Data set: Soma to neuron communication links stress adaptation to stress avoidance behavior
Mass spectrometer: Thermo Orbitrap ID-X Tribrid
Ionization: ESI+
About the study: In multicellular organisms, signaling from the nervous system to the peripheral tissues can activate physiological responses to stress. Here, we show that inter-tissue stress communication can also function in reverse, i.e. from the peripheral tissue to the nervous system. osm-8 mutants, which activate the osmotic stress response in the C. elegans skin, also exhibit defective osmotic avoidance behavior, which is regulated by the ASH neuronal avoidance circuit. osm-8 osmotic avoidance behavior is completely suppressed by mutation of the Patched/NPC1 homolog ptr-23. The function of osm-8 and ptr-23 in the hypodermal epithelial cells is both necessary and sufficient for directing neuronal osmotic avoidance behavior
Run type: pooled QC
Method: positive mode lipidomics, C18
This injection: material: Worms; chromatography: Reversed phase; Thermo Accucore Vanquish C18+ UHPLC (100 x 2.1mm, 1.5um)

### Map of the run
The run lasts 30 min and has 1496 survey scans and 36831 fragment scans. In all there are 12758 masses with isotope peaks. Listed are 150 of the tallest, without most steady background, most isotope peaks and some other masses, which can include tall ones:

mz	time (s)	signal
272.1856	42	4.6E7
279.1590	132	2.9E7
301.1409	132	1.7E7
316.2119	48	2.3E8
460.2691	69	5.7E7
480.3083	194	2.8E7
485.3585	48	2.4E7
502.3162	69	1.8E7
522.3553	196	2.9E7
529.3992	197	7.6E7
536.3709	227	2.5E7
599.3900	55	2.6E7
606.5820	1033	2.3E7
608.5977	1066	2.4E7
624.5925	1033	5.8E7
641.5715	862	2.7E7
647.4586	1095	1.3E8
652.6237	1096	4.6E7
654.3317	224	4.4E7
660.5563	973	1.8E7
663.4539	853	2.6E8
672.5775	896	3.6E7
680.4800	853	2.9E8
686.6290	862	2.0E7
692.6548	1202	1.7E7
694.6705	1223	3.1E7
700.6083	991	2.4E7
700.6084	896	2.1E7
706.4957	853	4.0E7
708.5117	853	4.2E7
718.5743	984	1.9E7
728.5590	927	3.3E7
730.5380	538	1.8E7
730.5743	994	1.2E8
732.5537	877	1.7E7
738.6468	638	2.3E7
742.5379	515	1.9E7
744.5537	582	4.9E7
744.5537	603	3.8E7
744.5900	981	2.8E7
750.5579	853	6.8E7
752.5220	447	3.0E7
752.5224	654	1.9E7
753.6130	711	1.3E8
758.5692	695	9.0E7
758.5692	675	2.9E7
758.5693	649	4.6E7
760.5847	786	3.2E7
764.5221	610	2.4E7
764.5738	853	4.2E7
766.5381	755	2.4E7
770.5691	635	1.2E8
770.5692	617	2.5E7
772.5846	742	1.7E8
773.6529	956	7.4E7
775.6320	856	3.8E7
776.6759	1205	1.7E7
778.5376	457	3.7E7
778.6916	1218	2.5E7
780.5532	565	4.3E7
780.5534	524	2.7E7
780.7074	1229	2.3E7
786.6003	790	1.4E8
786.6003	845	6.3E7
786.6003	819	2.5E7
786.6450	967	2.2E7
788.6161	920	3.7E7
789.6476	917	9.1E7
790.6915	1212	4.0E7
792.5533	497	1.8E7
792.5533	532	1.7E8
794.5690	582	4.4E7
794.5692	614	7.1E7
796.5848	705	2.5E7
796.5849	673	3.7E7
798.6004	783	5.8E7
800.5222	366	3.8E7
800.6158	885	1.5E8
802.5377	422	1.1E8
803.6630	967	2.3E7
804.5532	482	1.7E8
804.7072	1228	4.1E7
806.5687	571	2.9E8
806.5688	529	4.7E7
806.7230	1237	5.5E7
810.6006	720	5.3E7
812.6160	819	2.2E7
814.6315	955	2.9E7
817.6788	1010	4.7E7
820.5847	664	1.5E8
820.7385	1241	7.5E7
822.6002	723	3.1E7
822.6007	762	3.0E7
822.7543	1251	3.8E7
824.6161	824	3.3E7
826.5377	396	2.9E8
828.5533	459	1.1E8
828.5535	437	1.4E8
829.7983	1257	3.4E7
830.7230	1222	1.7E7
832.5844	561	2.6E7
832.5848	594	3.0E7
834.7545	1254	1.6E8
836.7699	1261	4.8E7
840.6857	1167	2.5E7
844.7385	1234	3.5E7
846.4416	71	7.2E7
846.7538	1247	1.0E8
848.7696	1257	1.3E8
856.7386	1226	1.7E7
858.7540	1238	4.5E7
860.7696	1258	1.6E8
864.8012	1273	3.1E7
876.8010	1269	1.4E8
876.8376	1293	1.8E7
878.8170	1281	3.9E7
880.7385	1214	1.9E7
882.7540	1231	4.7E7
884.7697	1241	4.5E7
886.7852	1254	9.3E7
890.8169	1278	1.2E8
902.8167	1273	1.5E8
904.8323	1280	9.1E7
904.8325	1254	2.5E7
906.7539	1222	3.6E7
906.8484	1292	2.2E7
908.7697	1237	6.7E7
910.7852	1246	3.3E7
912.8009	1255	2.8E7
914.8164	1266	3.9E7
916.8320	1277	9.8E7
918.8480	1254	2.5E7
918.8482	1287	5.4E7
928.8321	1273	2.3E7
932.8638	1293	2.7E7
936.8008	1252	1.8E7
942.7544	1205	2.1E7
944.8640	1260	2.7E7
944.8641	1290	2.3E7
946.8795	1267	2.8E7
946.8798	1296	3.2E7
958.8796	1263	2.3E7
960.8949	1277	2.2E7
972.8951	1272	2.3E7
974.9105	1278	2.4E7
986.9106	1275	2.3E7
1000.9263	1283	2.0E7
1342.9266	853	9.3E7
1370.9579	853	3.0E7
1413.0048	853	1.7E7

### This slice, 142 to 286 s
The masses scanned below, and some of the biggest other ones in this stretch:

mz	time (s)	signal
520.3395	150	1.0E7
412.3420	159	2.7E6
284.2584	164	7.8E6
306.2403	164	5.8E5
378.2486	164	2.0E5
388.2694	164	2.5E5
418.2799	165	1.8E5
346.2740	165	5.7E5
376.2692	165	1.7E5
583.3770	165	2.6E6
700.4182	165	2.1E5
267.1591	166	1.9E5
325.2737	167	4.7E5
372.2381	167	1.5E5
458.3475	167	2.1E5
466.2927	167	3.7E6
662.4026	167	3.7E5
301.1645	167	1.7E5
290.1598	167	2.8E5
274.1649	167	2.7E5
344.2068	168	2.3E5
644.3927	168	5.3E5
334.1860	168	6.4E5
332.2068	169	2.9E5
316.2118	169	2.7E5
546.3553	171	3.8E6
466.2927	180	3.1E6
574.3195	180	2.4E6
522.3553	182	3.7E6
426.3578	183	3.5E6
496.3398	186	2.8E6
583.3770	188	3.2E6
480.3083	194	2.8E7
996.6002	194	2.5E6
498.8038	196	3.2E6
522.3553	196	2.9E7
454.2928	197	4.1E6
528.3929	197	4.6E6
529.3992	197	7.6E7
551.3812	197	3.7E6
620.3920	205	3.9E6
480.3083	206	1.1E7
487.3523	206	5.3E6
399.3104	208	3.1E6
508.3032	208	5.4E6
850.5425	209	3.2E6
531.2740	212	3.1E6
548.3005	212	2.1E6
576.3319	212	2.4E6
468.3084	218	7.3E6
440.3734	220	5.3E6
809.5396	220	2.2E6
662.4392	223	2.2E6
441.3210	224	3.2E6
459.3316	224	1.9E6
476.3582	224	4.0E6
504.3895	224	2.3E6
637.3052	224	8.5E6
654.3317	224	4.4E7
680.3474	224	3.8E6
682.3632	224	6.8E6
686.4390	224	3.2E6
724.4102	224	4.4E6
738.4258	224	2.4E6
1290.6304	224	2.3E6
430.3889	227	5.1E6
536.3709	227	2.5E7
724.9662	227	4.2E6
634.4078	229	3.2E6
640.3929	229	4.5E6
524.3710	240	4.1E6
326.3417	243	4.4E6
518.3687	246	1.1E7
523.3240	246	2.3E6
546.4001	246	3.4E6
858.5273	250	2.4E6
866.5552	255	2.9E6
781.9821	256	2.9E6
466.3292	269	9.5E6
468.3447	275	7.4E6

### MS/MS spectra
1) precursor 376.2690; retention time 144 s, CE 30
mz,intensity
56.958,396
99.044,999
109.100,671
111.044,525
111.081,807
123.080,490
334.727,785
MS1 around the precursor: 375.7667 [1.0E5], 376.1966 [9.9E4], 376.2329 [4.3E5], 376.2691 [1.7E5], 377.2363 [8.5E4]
Best ion formula, uncertain: C19H38NO6+. This scan alone may not settle the call. The spectrum may be mixed.
Peaks:
99.044 = C5H7O2+
109.100 = C8H13+
111.044 = C6H7O2+
111.081 = C7H11O+
123.080 = C8H11O+

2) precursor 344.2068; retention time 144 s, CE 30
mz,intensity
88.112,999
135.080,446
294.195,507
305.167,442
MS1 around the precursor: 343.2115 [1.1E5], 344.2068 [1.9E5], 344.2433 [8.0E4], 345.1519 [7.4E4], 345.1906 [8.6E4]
Best ion formula, uncertain: C17H30NO6+. This ion alone may not settle the call.
Peaks:
88.112 = C5H14N+
135.080 = C9H11O+

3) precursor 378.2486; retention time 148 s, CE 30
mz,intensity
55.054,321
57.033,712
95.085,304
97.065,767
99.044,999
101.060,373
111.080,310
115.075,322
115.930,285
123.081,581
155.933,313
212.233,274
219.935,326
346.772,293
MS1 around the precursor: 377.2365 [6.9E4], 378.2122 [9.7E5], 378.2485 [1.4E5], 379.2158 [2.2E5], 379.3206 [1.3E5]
Likely formula C18H32O7 ([M+NH4]+, ion C18H36NO7+). The spectrum may be mixed.
Peaks:
55.054 = C4H7+
57.033 = C3H5O+
95.085 = C7H11+
97.065 = C6H9O+
99.044 = C5H7O2+
101.060 = C5H9O2+
111.080 = C7H11O+
115.075 = C6H11O2+
123.081 = C8H11O+

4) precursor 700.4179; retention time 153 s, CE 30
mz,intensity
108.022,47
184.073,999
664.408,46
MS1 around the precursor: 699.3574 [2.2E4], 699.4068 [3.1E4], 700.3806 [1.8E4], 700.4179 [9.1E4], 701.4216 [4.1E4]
Tentatively the lipid PS 30:4 (C36H62NO10P, [M+H]+).
Peaks:
184.073 = C5H15NO4P+

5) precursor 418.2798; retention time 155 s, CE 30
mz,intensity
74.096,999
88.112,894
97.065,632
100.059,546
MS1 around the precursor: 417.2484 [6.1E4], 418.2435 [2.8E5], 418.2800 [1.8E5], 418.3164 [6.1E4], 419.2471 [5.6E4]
Ion formula C21H40NO7+; adduct and structure open. This scan alone may not settle the call. The spectrum may be mixed.
Peaks:
74.096 = C4H12N+
88.112 = C5H14N+
97.065 = C6H9O+

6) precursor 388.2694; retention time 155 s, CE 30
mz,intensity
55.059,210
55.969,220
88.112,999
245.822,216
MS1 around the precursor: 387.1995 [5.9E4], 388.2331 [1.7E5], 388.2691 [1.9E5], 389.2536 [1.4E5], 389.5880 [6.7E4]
Best ion formula, uncertain: C20H38NO6+. This scan alone may not settle the call. The spectrum may be mixed.
Peaks:
88.112 = C5H14N+

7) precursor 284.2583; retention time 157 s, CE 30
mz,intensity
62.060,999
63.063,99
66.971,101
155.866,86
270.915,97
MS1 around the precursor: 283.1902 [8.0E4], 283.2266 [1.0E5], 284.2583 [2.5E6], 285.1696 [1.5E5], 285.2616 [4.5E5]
Level 3: NAE 15:1 | C17H33NO2 | [M+H]+.
Peaks:
62.060 = C2H8NO+

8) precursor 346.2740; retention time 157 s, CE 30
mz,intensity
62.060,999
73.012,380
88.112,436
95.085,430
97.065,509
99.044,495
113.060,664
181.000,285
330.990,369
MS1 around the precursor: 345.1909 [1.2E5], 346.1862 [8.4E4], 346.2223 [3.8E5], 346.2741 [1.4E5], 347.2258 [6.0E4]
Best ion formula, uncertain: C22H36NO2+. The spectrum may be mixed.
Peaks:
62.060 = C2H8NO+
88.112 = C5H14N+
95.085 = C7H11+
97.065 = C6H9O+
99.044 = C5H7O2+
113.060 = C6H9O2+

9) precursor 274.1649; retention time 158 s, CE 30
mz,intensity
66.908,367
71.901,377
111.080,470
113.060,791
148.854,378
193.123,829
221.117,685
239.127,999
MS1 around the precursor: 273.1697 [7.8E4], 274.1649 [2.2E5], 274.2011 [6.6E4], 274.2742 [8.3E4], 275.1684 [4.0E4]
Likely formula C13H20O5 ([M+NH4]+, ion C13H24NO5+).
Peaks:
111.080 = C7H11O+
113.060 = C6H9O2+
193.123 = C12H17O2+
221.117 = C13H17O3+ loss of 2 H2O + NH3
239.127 = C13H19O4+ loss of H2O + NH3

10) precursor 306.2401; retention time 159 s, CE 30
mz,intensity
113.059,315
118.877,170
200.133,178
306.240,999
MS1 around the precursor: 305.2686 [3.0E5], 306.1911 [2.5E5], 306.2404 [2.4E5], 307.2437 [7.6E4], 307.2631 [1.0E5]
Elutes with scan 7, and together they fit one molecule, C17H33NO2, as [M+H]+ there and [M+Na]+ here. That would make the ion C17H33NNaO2+.

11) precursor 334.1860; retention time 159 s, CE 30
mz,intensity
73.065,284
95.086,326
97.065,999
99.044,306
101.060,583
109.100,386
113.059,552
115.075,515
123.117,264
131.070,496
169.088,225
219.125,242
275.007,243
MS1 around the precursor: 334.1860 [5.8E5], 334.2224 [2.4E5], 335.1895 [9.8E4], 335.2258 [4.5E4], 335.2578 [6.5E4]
Ion formula C15H28NO7+; adduct and structure open.
Peaks:
73.065 = C4H9O+
95.086 = C7H11+
97.065 = C6H9O+
99.044 = C5H7O2+
101.060 = C5H9O2+
109.100 = C8H13+
113.059 = C6H9O2+
115.075 = C6H11O2+
123.117 = C9H15+
131.070 = C6H11O3+
169.088 = C12H11N+•
219.125 = C13H17NO2+•

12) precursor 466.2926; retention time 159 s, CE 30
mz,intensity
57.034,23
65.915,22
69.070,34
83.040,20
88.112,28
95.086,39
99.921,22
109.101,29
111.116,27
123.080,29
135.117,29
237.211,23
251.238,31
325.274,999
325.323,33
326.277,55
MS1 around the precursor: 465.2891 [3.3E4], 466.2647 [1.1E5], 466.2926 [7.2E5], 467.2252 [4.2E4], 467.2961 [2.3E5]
Fragments are those of a lysophosphatidylethanolamine. Mass fits LPE 17:1, C22H44NO7P, as [M+H]+. Double-bond position and branching are not determined.
Peaks:
325.274 = C20H37O3+

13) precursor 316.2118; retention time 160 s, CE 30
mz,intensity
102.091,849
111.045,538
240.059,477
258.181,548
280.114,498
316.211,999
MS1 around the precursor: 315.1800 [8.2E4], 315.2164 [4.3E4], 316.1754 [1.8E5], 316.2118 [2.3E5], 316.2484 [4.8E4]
Ion formula C16H30NO5+; adduct and structure open. This scan alone may not settle the call. The spectrum may be mixed.

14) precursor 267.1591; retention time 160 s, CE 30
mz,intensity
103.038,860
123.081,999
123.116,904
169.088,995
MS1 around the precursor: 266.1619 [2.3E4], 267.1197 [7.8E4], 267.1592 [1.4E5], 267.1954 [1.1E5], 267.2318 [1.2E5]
Ion formula C15H23O4+; adduct and structure open.
Peaks:
103.038 = C4H7O3+
123.081 = C8H11O+
123.116 = C9H15+

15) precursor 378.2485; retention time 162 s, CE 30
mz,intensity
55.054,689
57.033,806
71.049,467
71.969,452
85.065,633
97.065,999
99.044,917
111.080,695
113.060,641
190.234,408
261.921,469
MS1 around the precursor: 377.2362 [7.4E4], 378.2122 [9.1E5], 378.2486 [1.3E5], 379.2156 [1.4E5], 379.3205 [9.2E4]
Ion formula C18H36NO7+; adduct and structure open.
Peaks:
55.054 = C4H7+
57.033 = C3H5O+
71.049 = C4H7O+
85.065 = C5H9O+
97.065 = C6H9O+
99.044 = C5H7O2+
111.080 = C7H11O+
113.060 = C6H9O2+

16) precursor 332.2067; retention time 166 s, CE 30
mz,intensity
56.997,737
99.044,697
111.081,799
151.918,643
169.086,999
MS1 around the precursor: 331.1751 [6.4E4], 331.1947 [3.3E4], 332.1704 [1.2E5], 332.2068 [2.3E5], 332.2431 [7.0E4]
Ion formula C16H30NO6+; adduct and structure open.
Peaks:
56.997 = C2HO2+
99.044 = C5H7O2+
111.081 = C7H11O+
169.086 = C9H13O3+

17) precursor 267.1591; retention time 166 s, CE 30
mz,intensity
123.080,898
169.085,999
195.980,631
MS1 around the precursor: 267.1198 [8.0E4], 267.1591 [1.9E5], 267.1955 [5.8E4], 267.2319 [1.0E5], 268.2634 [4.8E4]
Ion formula C15H23O4+; adduct and structure open.
Peaks:
123.080 = C8H11O+
169.085 = C9H13O3+ loss of C6H10O

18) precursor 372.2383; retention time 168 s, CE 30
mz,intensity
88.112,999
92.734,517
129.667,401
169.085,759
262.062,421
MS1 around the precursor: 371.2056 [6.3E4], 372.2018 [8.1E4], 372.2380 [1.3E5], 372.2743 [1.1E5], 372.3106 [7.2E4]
Best ion formula, uncertain: C19H34NO6+. This ion alone may not settle the call. The spectrum may be mixed.
Peaks:
88.112 = C5H14N+
169.085 = C9H13O3+

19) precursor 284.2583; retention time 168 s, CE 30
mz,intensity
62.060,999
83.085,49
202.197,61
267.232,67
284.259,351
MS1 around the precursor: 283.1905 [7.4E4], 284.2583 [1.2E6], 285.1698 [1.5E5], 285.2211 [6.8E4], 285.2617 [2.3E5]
Ion formula C17H34NO2+; adduct and structure open.
Peaks:
62.060 = C2H8NO+
83.085 = C6H11+
267.232 = C17H31O2+ loss of NH3
284.259 = C17H34NO2+ (precursor)

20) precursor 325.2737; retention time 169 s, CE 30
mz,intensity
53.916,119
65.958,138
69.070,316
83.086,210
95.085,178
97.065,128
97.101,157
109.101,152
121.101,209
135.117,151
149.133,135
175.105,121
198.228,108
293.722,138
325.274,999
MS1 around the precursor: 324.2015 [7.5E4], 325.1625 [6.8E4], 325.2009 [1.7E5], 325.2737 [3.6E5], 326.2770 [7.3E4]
Comes out with scan 12, whose fragments include this mass, so it may be a piece broken off in the ion source. Without that clue: Tentatively the lipid MG 17:1 (C20H38O4, [M+H-H2O]+).
Peaks:
69.070 = C5H9+
83.086 = C6H11+
95.085 = C7H11+
97.065 = C6H9O+
97.101 = C7H13+
109.101 = C8H13+
121.101 = C9H13+
135.117 = C10H15+
149.133 = C11H17+
325.274 = C20H37O3+ (precursor)

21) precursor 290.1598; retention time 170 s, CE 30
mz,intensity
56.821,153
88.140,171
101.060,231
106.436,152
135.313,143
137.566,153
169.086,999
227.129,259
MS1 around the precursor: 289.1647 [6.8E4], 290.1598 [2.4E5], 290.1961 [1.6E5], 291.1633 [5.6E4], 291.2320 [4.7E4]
Ion formula C13H24NO6+; adduct and structure open.
Peaks:
101.060 = C5H9O2+
169.086 = C9H13O3+

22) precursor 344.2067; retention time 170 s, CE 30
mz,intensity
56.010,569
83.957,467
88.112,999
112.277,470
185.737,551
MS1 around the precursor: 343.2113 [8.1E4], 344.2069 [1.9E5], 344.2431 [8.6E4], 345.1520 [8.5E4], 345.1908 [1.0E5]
Ion formula C17H30NO6+; adduct and structure open. This ion alone may not settle the call. Some main peaks are unassigned, so the spectrum may be mixed. The spectrum may be mixed.

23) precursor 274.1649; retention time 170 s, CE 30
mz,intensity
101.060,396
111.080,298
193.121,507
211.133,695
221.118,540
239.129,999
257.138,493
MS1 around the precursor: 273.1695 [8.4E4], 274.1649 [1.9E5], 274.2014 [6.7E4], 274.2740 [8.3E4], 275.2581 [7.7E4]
Likely formula C13H20O5 ([M+NH4]+, ion C13H24NO5+).
Peaks:
101.060 = C5H9O2+
111.080 = C7H11O+
193.121 = C12H17O2+
211.133 = C12H19O3+ loss of CH5NO2
257.138 = C13H21O5+ loss of NH3

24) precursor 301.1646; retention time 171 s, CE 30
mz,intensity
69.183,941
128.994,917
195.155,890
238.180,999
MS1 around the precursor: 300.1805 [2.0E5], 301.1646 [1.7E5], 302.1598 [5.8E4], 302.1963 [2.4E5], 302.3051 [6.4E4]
Best ion formula, uncertain: C15H25O6+. This ion alone may not settle the call. Some main peaks are unassigned, so the spectrum may be mixed.

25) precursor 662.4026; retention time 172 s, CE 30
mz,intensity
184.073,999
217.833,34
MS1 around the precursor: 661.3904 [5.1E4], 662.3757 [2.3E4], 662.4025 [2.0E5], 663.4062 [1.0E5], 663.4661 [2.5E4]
Likely formula C33H60NO10P ([M+H]+, ion C33H61NO10P+). This scan alone may not settle the call.
Peaks:
184.073 = C5H15NO4P+

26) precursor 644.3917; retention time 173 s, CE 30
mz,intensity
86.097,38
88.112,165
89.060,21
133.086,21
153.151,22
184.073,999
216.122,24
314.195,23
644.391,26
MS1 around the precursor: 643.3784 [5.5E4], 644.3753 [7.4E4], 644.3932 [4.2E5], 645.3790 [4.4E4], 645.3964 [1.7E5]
Best ion formula, uncertain: C33H59NO9P+. This ion alone may not settle the call.
Peaks:
88.112 = C5H14N+
184.073 = C5H15NO4P+
644.391 = C33H59NO9P+ (precursor)

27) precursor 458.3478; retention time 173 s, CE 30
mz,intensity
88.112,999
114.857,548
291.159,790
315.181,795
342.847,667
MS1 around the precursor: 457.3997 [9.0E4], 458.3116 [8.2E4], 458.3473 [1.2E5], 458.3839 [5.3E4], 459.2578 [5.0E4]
Best ion formula, uncertain: C25H48NO6+. This scan alone may not settle the call. The spectrum may be mixed.

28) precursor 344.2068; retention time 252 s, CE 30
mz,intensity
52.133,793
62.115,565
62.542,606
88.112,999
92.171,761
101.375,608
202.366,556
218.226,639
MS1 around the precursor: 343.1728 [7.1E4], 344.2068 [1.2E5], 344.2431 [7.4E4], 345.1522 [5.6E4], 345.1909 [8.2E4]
Best ion formula, uncertain: C17H30NO6+. This ion alone may not settle the call. Some main peaks are unassigned, so the spectrum may be mixed. The spectrum may be mixed.

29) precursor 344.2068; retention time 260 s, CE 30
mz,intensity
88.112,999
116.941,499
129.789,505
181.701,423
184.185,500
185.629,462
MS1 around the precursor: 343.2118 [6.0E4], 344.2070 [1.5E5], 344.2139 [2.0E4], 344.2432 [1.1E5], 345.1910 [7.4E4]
Best ion formula, uncertain: C17H30NO6+. This ion alone may not settle the call. Some main peaks are unassigned, so the spectrum may be mixed. The spectrum may be mixed.

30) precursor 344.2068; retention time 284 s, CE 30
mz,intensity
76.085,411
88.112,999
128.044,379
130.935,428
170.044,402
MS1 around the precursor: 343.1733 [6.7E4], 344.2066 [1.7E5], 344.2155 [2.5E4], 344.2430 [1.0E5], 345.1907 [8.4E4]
Best ion formula, uncertain: C17H30NO6+. This scan alone may not settle the call.
Peaks:
88.112 = C5H14N+
170.044 = C7H8NO4+

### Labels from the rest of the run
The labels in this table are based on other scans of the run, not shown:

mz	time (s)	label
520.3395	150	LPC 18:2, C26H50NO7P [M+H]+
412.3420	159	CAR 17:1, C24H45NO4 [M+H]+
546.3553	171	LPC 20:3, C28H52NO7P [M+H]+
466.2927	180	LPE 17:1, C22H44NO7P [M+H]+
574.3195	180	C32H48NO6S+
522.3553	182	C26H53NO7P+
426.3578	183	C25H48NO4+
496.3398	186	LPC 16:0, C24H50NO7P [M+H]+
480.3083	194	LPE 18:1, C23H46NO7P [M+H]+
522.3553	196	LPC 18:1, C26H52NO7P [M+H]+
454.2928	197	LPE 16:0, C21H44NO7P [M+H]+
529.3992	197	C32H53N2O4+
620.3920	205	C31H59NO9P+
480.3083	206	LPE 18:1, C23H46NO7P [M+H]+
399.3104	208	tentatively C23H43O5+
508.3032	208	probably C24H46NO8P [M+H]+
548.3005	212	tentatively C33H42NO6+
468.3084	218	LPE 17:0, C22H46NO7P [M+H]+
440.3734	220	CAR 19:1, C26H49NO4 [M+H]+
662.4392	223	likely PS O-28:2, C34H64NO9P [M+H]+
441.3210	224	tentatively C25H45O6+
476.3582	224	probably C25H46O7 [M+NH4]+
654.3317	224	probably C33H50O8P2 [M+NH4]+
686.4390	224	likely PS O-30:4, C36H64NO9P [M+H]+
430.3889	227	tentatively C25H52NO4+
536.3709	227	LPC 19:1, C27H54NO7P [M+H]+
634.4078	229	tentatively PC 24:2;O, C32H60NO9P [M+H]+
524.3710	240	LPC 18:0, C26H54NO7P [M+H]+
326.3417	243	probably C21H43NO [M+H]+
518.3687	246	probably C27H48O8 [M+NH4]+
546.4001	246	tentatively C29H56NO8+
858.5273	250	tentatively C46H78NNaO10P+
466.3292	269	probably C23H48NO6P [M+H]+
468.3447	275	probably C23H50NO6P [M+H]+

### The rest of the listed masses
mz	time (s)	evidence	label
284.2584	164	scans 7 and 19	NAE 15:1, C17H33NO2 [M+H]+
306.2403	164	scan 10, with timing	probably [M+Na]+ of the molecule that gives 284.2584 (NAE 15:1)
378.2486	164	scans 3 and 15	probably C18H32O7 [M+NH4]+ (the spectrum may be mixed)
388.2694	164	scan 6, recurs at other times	tentatively C20H38NO6+ (the spectrum may be mixed) (perhaps background, or a peak's tail)
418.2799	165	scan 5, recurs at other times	probably C21H40NO7+ (the spectrum may be mixed) (perhaps background, or a peak's tail)
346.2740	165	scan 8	tentatively C22H36NO2+ (the spectrum may be mixed)
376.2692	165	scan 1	tentatively C19H38NO6+ (the spectrum may be mixed)
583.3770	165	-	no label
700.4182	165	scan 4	tentatively PS 30:4, C36H62NO10P [M+H]+
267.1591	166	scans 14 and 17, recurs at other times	C15H23O4+ (perhaps background, or a peak's tail)
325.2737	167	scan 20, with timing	tentatively MG 17:1, C20H38O4 [M+H-H2O]+, though it may just be an in-source fragment of the molecule that gives 466.2927 (LPE 17:1)
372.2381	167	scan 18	tentatively C19H34NO6+ (the spectrum may be mixed)
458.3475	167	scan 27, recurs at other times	tentatively C25H48NO6+ (the spectrum may be mixed) (perhaps background, or a peak's tail)
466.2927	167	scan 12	LPE 17:1, C22H44NO7P [M+H]+
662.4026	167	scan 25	probably C33H60NO10P [M+H]+
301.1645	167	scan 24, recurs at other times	tentatively C15H25O6+ (the spectrum may be mixed) (perhaps background, or a peak's tail)
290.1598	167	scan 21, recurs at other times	C13H24NO6+ (perhaps background, or a peak's tail)
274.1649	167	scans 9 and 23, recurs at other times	probably C13H20O5 [M+NH4]+ (perhaps background, or a peak's tail)
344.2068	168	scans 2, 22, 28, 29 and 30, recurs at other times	tentatively C17H30NO6+ (perhaps background, or a peak's tail)
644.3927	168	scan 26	tentatively C33H59NO9P+
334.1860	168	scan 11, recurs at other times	C15H28NO7+ (perhaps background, or a peak's tail)
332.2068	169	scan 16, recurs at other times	C16H30NO6+ (perhaps background, or a peak's tail)
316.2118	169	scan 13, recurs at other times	probably C16H30NO5+ (the spectrum may be mixed) (perhaps background, or a peak's tail)
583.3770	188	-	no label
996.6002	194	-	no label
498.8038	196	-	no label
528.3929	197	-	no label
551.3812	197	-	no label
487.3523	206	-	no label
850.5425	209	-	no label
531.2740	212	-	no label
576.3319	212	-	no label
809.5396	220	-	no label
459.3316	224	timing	probably [M+H]+ of the molecule that gives 476.3582 (C25H46O7)
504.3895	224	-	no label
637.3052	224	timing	probably [M+H]+ of the molecule that gives 654.3317 (C33H50O8P2)
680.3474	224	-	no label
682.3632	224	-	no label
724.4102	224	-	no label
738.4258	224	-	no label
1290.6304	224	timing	probably [2M+NH4]+ of the molecule that gives 654.3317 (C33H50O8P2)
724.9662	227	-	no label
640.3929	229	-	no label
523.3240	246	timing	probably [M+Na]+ of the molecule that gives 518.3687 (C27H48O8)
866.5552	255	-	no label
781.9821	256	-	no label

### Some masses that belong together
- At 164 s, 2 masses probably come from one molecule, NAE 15:1 (C17H33NO2): 284.2584 [M+H]+ and 306.2403 [M+Na]+.
- At 224 s, 3 masses probably come from one molecule, C33H50O8P2: 654.3317 [M+NH4]+, 637.3052 [M+H]+ and 1290.6304 [2M+NH4]+.
- At 224 s, 2 masses probably come from one molecule, C25H46O7: 476.3582 [M+NH4]+ and 459.3316 [M+H]+.
- At 246 s, 2 masses probably come from one molecule, C27H48O8: 518.3687 [M+NH4]+ and 523.3240 [M+Na]+.